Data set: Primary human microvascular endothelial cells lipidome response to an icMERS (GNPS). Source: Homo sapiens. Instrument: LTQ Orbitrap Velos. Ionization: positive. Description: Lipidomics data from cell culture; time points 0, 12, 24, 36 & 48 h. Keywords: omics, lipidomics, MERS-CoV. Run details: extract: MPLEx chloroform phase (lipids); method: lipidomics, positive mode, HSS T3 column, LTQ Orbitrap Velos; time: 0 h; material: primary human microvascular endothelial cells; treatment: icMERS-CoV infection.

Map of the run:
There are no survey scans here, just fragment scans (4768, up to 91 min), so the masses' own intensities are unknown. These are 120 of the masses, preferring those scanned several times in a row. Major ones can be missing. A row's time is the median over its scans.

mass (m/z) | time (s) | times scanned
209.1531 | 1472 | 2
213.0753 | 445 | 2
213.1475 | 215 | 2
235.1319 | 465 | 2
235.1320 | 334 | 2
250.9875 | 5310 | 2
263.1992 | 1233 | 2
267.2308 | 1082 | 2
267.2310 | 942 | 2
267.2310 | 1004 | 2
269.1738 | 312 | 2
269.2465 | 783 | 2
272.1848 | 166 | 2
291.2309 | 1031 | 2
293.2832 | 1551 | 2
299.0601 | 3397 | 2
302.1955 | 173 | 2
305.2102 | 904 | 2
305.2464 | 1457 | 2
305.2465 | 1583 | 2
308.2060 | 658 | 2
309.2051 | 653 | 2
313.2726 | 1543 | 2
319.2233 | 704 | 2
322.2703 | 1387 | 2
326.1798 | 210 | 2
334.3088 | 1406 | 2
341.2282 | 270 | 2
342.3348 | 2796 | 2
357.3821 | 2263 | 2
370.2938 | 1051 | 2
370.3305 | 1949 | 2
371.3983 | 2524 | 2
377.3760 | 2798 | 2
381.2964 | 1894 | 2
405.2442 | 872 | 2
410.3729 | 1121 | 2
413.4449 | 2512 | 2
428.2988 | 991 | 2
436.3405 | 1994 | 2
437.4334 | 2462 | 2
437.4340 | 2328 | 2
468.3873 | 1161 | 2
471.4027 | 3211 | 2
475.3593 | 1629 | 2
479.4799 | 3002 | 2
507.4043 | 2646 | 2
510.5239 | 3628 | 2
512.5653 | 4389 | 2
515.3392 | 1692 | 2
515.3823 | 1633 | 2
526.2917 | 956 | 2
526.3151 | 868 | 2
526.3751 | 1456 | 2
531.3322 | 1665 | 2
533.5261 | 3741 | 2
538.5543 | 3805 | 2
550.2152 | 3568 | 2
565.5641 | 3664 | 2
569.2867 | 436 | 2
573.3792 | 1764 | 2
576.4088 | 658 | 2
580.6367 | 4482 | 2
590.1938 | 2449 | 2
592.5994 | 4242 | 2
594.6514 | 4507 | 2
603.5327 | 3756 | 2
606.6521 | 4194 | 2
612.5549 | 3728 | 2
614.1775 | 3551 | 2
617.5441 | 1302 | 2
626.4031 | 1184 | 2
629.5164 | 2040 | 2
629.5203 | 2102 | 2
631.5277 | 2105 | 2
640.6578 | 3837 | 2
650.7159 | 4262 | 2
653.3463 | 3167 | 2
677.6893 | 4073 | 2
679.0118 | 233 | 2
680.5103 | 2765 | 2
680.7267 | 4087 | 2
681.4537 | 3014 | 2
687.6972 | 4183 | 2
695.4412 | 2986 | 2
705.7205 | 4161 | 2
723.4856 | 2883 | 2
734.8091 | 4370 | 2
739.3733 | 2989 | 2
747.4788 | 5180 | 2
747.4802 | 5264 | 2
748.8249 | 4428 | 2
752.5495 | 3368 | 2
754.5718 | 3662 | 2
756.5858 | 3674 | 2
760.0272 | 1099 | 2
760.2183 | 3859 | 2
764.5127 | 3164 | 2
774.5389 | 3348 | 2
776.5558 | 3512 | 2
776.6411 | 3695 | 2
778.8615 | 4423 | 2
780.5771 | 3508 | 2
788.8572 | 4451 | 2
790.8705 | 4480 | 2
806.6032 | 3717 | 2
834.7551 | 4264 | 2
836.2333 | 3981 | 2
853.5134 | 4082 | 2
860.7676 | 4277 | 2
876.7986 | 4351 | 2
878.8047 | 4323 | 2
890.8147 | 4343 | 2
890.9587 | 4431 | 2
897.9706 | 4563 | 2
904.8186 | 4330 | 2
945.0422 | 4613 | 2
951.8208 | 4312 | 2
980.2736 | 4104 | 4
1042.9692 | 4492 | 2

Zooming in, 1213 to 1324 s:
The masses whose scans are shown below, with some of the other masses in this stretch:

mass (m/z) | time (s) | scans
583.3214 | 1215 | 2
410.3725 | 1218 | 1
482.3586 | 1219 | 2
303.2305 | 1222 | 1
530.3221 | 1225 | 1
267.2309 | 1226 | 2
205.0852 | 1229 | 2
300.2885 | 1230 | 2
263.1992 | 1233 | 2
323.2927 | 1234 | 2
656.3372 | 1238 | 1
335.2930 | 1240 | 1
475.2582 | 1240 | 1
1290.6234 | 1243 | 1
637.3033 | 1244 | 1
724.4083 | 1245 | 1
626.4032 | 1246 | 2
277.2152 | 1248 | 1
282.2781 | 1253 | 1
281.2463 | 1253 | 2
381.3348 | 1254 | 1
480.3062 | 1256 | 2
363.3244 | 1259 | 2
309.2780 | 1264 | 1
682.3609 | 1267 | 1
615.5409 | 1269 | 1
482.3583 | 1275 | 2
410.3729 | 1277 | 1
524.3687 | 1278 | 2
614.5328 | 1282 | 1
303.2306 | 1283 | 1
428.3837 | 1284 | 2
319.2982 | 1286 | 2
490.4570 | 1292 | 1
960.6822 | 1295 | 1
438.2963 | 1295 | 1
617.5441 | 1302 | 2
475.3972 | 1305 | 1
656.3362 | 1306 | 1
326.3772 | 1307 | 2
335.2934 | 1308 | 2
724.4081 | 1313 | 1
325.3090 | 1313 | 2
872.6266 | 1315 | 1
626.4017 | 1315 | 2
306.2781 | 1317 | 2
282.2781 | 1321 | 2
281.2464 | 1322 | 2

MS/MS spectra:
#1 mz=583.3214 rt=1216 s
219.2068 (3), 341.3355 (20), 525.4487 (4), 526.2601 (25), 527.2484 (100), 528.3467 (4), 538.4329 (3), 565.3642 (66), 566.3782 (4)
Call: Composition C32H48NaO8+; not identified further. A better scan would help confirm this. Much of the strong signal is not assigned to this ion.

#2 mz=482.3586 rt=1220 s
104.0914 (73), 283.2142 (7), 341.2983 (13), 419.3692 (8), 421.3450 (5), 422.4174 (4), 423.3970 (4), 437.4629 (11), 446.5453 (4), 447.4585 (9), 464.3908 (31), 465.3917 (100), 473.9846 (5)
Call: Composition C24H53NO6P+; not identified further. A better scan would help confirm this.

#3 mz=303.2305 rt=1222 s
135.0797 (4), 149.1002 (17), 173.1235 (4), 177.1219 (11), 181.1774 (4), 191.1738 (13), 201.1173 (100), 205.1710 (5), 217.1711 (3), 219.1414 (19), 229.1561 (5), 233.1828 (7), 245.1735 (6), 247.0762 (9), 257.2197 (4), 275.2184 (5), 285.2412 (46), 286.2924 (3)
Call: Composition C20H31O2+; not identified further. A better scan would help confirm this.

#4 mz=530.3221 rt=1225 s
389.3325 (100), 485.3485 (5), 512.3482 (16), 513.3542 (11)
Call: Best ion formula, uncertain: C27H49NO7P+. Confidence 0.58.

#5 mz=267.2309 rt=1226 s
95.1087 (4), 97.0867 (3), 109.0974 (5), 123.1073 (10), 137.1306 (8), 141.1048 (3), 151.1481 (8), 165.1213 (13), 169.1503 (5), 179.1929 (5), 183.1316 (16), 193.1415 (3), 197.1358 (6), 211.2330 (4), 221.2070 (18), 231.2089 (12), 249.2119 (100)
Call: Composition C17H31O2+; not identified further. A better scan would help confirm this. Much of the strong signal is not assigned to this ion.

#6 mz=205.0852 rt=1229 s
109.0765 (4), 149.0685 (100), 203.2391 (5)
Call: Best ion formula, uncertain: C12H13O3+. A better scan would help confirm this. Much of the strong signal is not assigned to this ion.

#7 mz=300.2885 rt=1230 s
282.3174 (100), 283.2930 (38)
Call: Composition C18H38NO2+; not identified further. Much of the strong signal is not assigned to this ion.

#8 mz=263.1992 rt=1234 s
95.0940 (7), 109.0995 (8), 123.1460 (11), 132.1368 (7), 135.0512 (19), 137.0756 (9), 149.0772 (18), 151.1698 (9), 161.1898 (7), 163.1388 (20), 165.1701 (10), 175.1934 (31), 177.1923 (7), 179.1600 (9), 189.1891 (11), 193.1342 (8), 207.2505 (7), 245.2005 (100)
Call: Composition C17H27O2+; not identified further. A better scan would help confirm this. Much of the strong signal is not assigned to this ion.

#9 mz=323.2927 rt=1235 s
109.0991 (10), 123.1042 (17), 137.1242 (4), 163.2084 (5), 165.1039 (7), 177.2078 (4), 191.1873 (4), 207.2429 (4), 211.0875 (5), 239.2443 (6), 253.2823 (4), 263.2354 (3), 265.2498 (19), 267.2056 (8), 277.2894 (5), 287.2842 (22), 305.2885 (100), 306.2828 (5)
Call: Best ion formula, uncertain: C21H39O2+. A better scan would help confirm this. Much of the strong signal is not assigned to this ion.

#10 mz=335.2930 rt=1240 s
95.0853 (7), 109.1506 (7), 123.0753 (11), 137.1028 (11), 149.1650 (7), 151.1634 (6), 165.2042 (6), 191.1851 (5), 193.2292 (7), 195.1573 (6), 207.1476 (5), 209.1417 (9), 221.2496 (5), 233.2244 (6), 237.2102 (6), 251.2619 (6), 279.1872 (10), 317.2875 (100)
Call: Best ion formula, uncertain: C22H39O2+. A better scan would help confirm this. Much of the strong signal is not assigned to this ion.

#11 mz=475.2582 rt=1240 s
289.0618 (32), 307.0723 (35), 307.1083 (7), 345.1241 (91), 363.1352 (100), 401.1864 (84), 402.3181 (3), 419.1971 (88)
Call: Neutral losses: C4H8 to 419.1971. Candidate ion formulas, none certain: C27H40O5P+, score 0.20. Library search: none.

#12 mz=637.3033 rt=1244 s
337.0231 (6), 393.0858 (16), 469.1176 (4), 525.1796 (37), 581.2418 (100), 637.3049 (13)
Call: Best ion formula, uncertain: C33H51O8P2+. Another ion of the same compound would help confirm this. Confidence 0.68.
Peak assignments: 337.0231 C11H15O8P2+ | 393.0858 C15H23O8P2+ | 469.1176 C21H27O8P2+ loss of C12H24 | 525.1796 C25H35O8P2+ loss of C8H16 | 581.2418 C29H43O8P2+ loss of C4H8 | 637.3049 precursor

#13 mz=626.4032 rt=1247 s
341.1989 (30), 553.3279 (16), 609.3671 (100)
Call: Composition C37H56NO7+; not identified further. A better scan would help confirm this.

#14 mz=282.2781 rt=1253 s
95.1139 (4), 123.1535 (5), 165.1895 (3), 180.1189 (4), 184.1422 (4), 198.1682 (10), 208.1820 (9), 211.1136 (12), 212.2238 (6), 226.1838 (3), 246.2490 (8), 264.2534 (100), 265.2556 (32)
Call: Best ion formula, uncertain: C18H36NO+.

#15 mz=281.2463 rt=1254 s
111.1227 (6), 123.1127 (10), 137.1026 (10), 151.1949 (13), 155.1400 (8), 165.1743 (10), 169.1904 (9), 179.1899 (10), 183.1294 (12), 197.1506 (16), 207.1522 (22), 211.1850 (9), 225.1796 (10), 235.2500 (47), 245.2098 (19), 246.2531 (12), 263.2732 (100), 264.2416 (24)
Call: Best ion formula, uncertain: C18H33O2+. A better scan would help confirm this. Much of the strong signal is not assigned to this ion.

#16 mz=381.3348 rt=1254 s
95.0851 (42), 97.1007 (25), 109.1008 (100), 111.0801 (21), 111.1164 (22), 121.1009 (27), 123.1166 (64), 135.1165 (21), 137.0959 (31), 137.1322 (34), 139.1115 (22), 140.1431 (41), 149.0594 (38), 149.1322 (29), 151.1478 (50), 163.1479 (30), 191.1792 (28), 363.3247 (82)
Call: Ion C24H45O3+, likely [M+H]+ of C24H44O3; structure open. Confidence 0.80.
Peak assignments: 95.0851 C7H11+ | 97.1007 C7H13+ | 109.1008 C8H13+ | 111.0801 C7H11O+ | 111.1164 C8H15+ | 121.1009 C9H13+ | 123.1166 C9H15+ | 135.1165 C10H15+ | 137.0959 C9H13O+ | 137.1322 C10H17+ | 139.1115 C9H15O+ | 149.1322 C11H17+ | 151.1478 C11H19+ | 163.1479 C12H19+ | 191.1792 C14H23+ loss of C10H22O3 | 363.3247 C24H43O2+ loss of H2O

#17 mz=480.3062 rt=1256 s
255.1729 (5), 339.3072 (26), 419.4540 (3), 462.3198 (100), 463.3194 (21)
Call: Composition C23H47NO7P+; not identified further. A better scan would help confirm this. Much of the strong signal is not assigned to this ion.

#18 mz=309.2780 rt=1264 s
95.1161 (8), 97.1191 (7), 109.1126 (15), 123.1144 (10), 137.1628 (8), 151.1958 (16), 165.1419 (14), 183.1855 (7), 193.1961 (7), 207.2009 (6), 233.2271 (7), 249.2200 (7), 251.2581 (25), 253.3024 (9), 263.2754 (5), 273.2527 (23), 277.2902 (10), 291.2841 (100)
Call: Best ion formula, uncertain: C20H37O2+. A better scan would help confirm this. Much of the strong signal is not assigned to this ion.

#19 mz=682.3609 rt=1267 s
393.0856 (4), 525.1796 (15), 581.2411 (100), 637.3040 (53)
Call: Neutral losses: C2H7N to 637.3040. Candidate ion formulas, none certain: C31H56NO15+, score 0.77. If C31H56NO15+: assigned product ions: 637.3040 C29H49O15+, 581.2411 C25H41O15+, 525.1796 C21H33O15+. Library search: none.

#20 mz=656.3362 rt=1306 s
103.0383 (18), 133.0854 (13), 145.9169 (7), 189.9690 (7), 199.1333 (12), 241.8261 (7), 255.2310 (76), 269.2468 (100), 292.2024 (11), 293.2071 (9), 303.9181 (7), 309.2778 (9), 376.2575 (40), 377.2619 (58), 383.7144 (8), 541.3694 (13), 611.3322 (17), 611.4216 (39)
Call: By mass alone: 133.0854 C6H13O3+, 103.0383 C4H7O3+. No formula scored well. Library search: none.

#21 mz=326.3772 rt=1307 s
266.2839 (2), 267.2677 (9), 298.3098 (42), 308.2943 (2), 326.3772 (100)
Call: Best ion formula, uncertain: C22H48N+. A better scan would help confirm this.

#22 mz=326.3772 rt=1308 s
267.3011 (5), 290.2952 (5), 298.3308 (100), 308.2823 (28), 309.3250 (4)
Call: Best ion formula, uncertain: C22H48N+. Much of the strong signal is not assigned to this ion.

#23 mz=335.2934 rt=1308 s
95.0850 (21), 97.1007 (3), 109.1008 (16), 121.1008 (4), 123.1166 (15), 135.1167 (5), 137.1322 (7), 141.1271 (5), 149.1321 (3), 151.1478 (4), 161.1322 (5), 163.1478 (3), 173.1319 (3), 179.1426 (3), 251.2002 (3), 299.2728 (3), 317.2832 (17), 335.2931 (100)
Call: Ion C22H39O2+, likely [M+H]+ of C22H38O2; structure open. Confidence 0.85.
Peak assignments: 95.0850 C7H11+ | 97.1007 C7H13+ | 109.1008 C8H13+ | 121.1008 C9H13+ | 123.1166 C9H15+ | 135.1167 C10H15+ | 137.1322 C10H17+ loss of C12H22O2 | 141.1271 C9H17O+ loss of C13H22O | 149.1321 C11H17+ loss of C11H22O2 | 151.1478 C11H19+ loss of C11H20O2 | 161.1322 C12H17+ loss of C10H22O2 | 163.1478 C12H19+ loss of C10H20O2 | 173.1319 C13H17+ | 179.1426 C12H19O+ loss of C10H20O | 251.2002 C16H27O2+ loss of C6H12 | 299.2728 C22H35+ loss of 2 H2O | 317.2832 C22H37O+ loss of H2O | 335.2931 precursor

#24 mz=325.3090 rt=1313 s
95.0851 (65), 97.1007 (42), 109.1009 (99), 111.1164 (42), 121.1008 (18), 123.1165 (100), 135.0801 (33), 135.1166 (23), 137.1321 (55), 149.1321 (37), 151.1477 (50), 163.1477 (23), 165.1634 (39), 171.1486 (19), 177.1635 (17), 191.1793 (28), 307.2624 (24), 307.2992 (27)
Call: Ion C21H41O2+, likely [M+H]+ of C21H40O2; structure open. Confidence 0.89.
Peak assignments: 95.0851 C7H11+ | 97.1007 C7H13+ | 109.1009 C8H13+ | 111.1164 C8H15+ | 121.1008 C9H13+ | 123.1165 C9H15+ | 135.1166 C10H15+ | 137.1321 C10H17+ loss of C11H24O2 | 149.1321 C11H17+ | 151.1477 C11H19+ loss of C10H22O2 | 163.1477 C12H19+ | 165.1634 C12H21+ loss of C9H20O2 | 177.1635 C13H21+ | 307.2992 C21H39O+ loss of H2O

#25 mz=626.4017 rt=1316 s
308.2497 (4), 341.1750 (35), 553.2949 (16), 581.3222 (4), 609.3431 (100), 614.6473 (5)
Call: Composition C37H56NO7+; not identified further. A better scan would help confirm this. Much of the strong signal is not assigned to this ion.

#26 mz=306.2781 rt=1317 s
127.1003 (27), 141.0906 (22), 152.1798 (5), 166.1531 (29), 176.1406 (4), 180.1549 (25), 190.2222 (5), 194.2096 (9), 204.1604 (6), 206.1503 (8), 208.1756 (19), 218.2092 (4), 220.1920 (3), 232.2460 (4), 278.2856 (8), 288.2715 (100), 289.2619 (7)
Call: Best ion formula, uncertain: C20H36NO+.

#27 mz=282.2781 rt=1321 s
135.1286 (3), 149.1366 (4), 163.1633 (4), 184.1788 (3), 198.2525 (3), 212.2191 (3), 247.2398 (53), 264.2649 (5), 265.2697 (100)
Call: Best ion formula, uncertain: C18H36NO+. Much of the strong signal is not assigned to this ion.

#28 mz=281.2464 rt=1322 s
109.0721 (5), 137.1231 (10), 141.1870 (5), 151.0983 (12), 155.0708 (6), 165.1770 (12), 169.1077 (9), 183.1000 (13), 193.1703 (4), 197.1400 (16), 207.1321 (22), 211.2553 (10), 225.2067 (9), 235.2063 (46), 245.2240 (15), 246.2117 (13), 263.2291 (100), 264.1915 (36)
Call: Best ion formula, uncertain: C18H33O2+. Much of the strong signal is not assigned to this ion.

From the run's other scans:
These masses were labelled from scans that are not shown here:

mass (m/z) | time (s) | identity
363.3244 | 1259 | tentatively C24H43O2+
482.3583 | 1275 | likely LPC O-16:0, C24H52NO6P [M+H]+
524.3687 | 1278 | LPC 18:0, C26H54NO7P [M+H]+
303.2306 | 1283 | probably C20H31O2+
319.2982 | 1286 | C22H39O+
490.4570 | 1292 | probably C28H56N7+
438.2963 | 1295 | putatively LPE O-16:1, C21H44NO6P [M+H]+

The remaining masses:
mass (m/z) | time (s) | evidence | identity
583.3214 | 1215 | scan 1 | probably C32H48NaO8+ (the spectrum may be mixed)
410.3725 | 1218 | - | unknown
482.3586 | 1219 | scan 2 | probably C24H53NO6P+
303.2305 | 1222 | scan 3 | probably C20H31O2+
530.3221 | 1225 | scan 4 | tentatively C27H49NO7P+
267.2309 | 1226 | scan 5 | probably C17H31O2+ (the spectrum may be mixed)
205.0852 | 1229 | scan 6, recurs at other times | tentatively C12H13O3+ (the spectrum may be mixed) (perhaps background, or a peak's tail)
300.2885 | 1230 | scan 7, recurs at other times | probably C18H38NO2+ (the spectrum may be mixed) (perhaps background, or a peak's tail)
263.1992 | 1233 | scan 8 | probably C17H27O2+ (the spectrum may be mixed)
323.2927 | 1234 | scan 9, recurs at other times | tentatively C21H39O2+ (the spectrum may be mixed) (perhaps background, or a peak's tail)
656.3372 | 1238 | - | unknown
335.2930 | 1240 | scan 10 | tentatively C22H39O2+ (the spectrum may be mixed)
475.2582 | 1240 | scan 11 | unknown
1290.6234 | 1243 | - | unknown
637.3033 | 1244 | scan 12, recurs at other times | tentatively C33H51O8P2+ (perhaps background, or a peak's tail)
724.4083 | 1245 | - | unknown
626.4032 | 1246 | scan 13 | probably C37H56NO7+
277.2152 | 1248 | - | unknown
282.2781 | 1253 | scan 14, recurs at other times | tentatively C18H36NO+ (perhaps background, or a peak's tail)
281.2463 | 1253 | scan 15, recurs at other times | tentatively C18H33O2+ (the spectrum may be mixed) (perhaps background, or a peak's tail)
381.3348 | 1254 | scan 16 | probably C24H44O3 [M+H]+
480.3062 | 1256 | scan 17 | probably C23H47NO7P+ (the spectrum may be mixed)
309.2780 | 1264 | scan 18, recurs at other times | tentatively C20H37O2+ (the spectrum may be mixed) (perhaps background, or a peak's tail)
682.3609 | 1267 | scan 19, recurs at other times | unknown (perhaps background, or a peak's tail)
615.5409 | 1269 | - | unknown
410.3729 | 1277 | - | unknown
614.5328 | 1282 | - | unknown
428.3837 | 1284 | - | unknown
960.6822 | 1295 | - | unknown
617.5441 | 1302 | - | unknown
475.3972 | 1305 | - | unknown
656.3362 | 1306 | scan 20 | unknown
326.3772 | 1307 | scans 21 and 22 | tentatively C22H48N+
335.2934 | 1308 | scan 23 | probably C22H38O2 [M+H]+
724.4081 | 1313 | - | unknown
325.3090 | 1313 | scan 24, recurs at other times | probably C21H40O2 [M+H]+ (perhaps background, or a peak's tail)
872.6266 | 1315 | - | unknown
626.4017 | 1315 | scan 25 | probably C37H56NO7+ (the spectrum may be mixed)
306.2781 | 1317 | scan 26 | tentatively C20H36NO+
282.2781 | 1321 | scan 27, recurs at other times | tentatively C18H36NO+ (the spectrum may be mixed) (perhaps background, or a peak's tail)
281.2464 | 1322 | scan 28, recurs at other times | tentatively C18H33O2+ (the spectrum may be mixed) (perhaps background, or a peak's tail)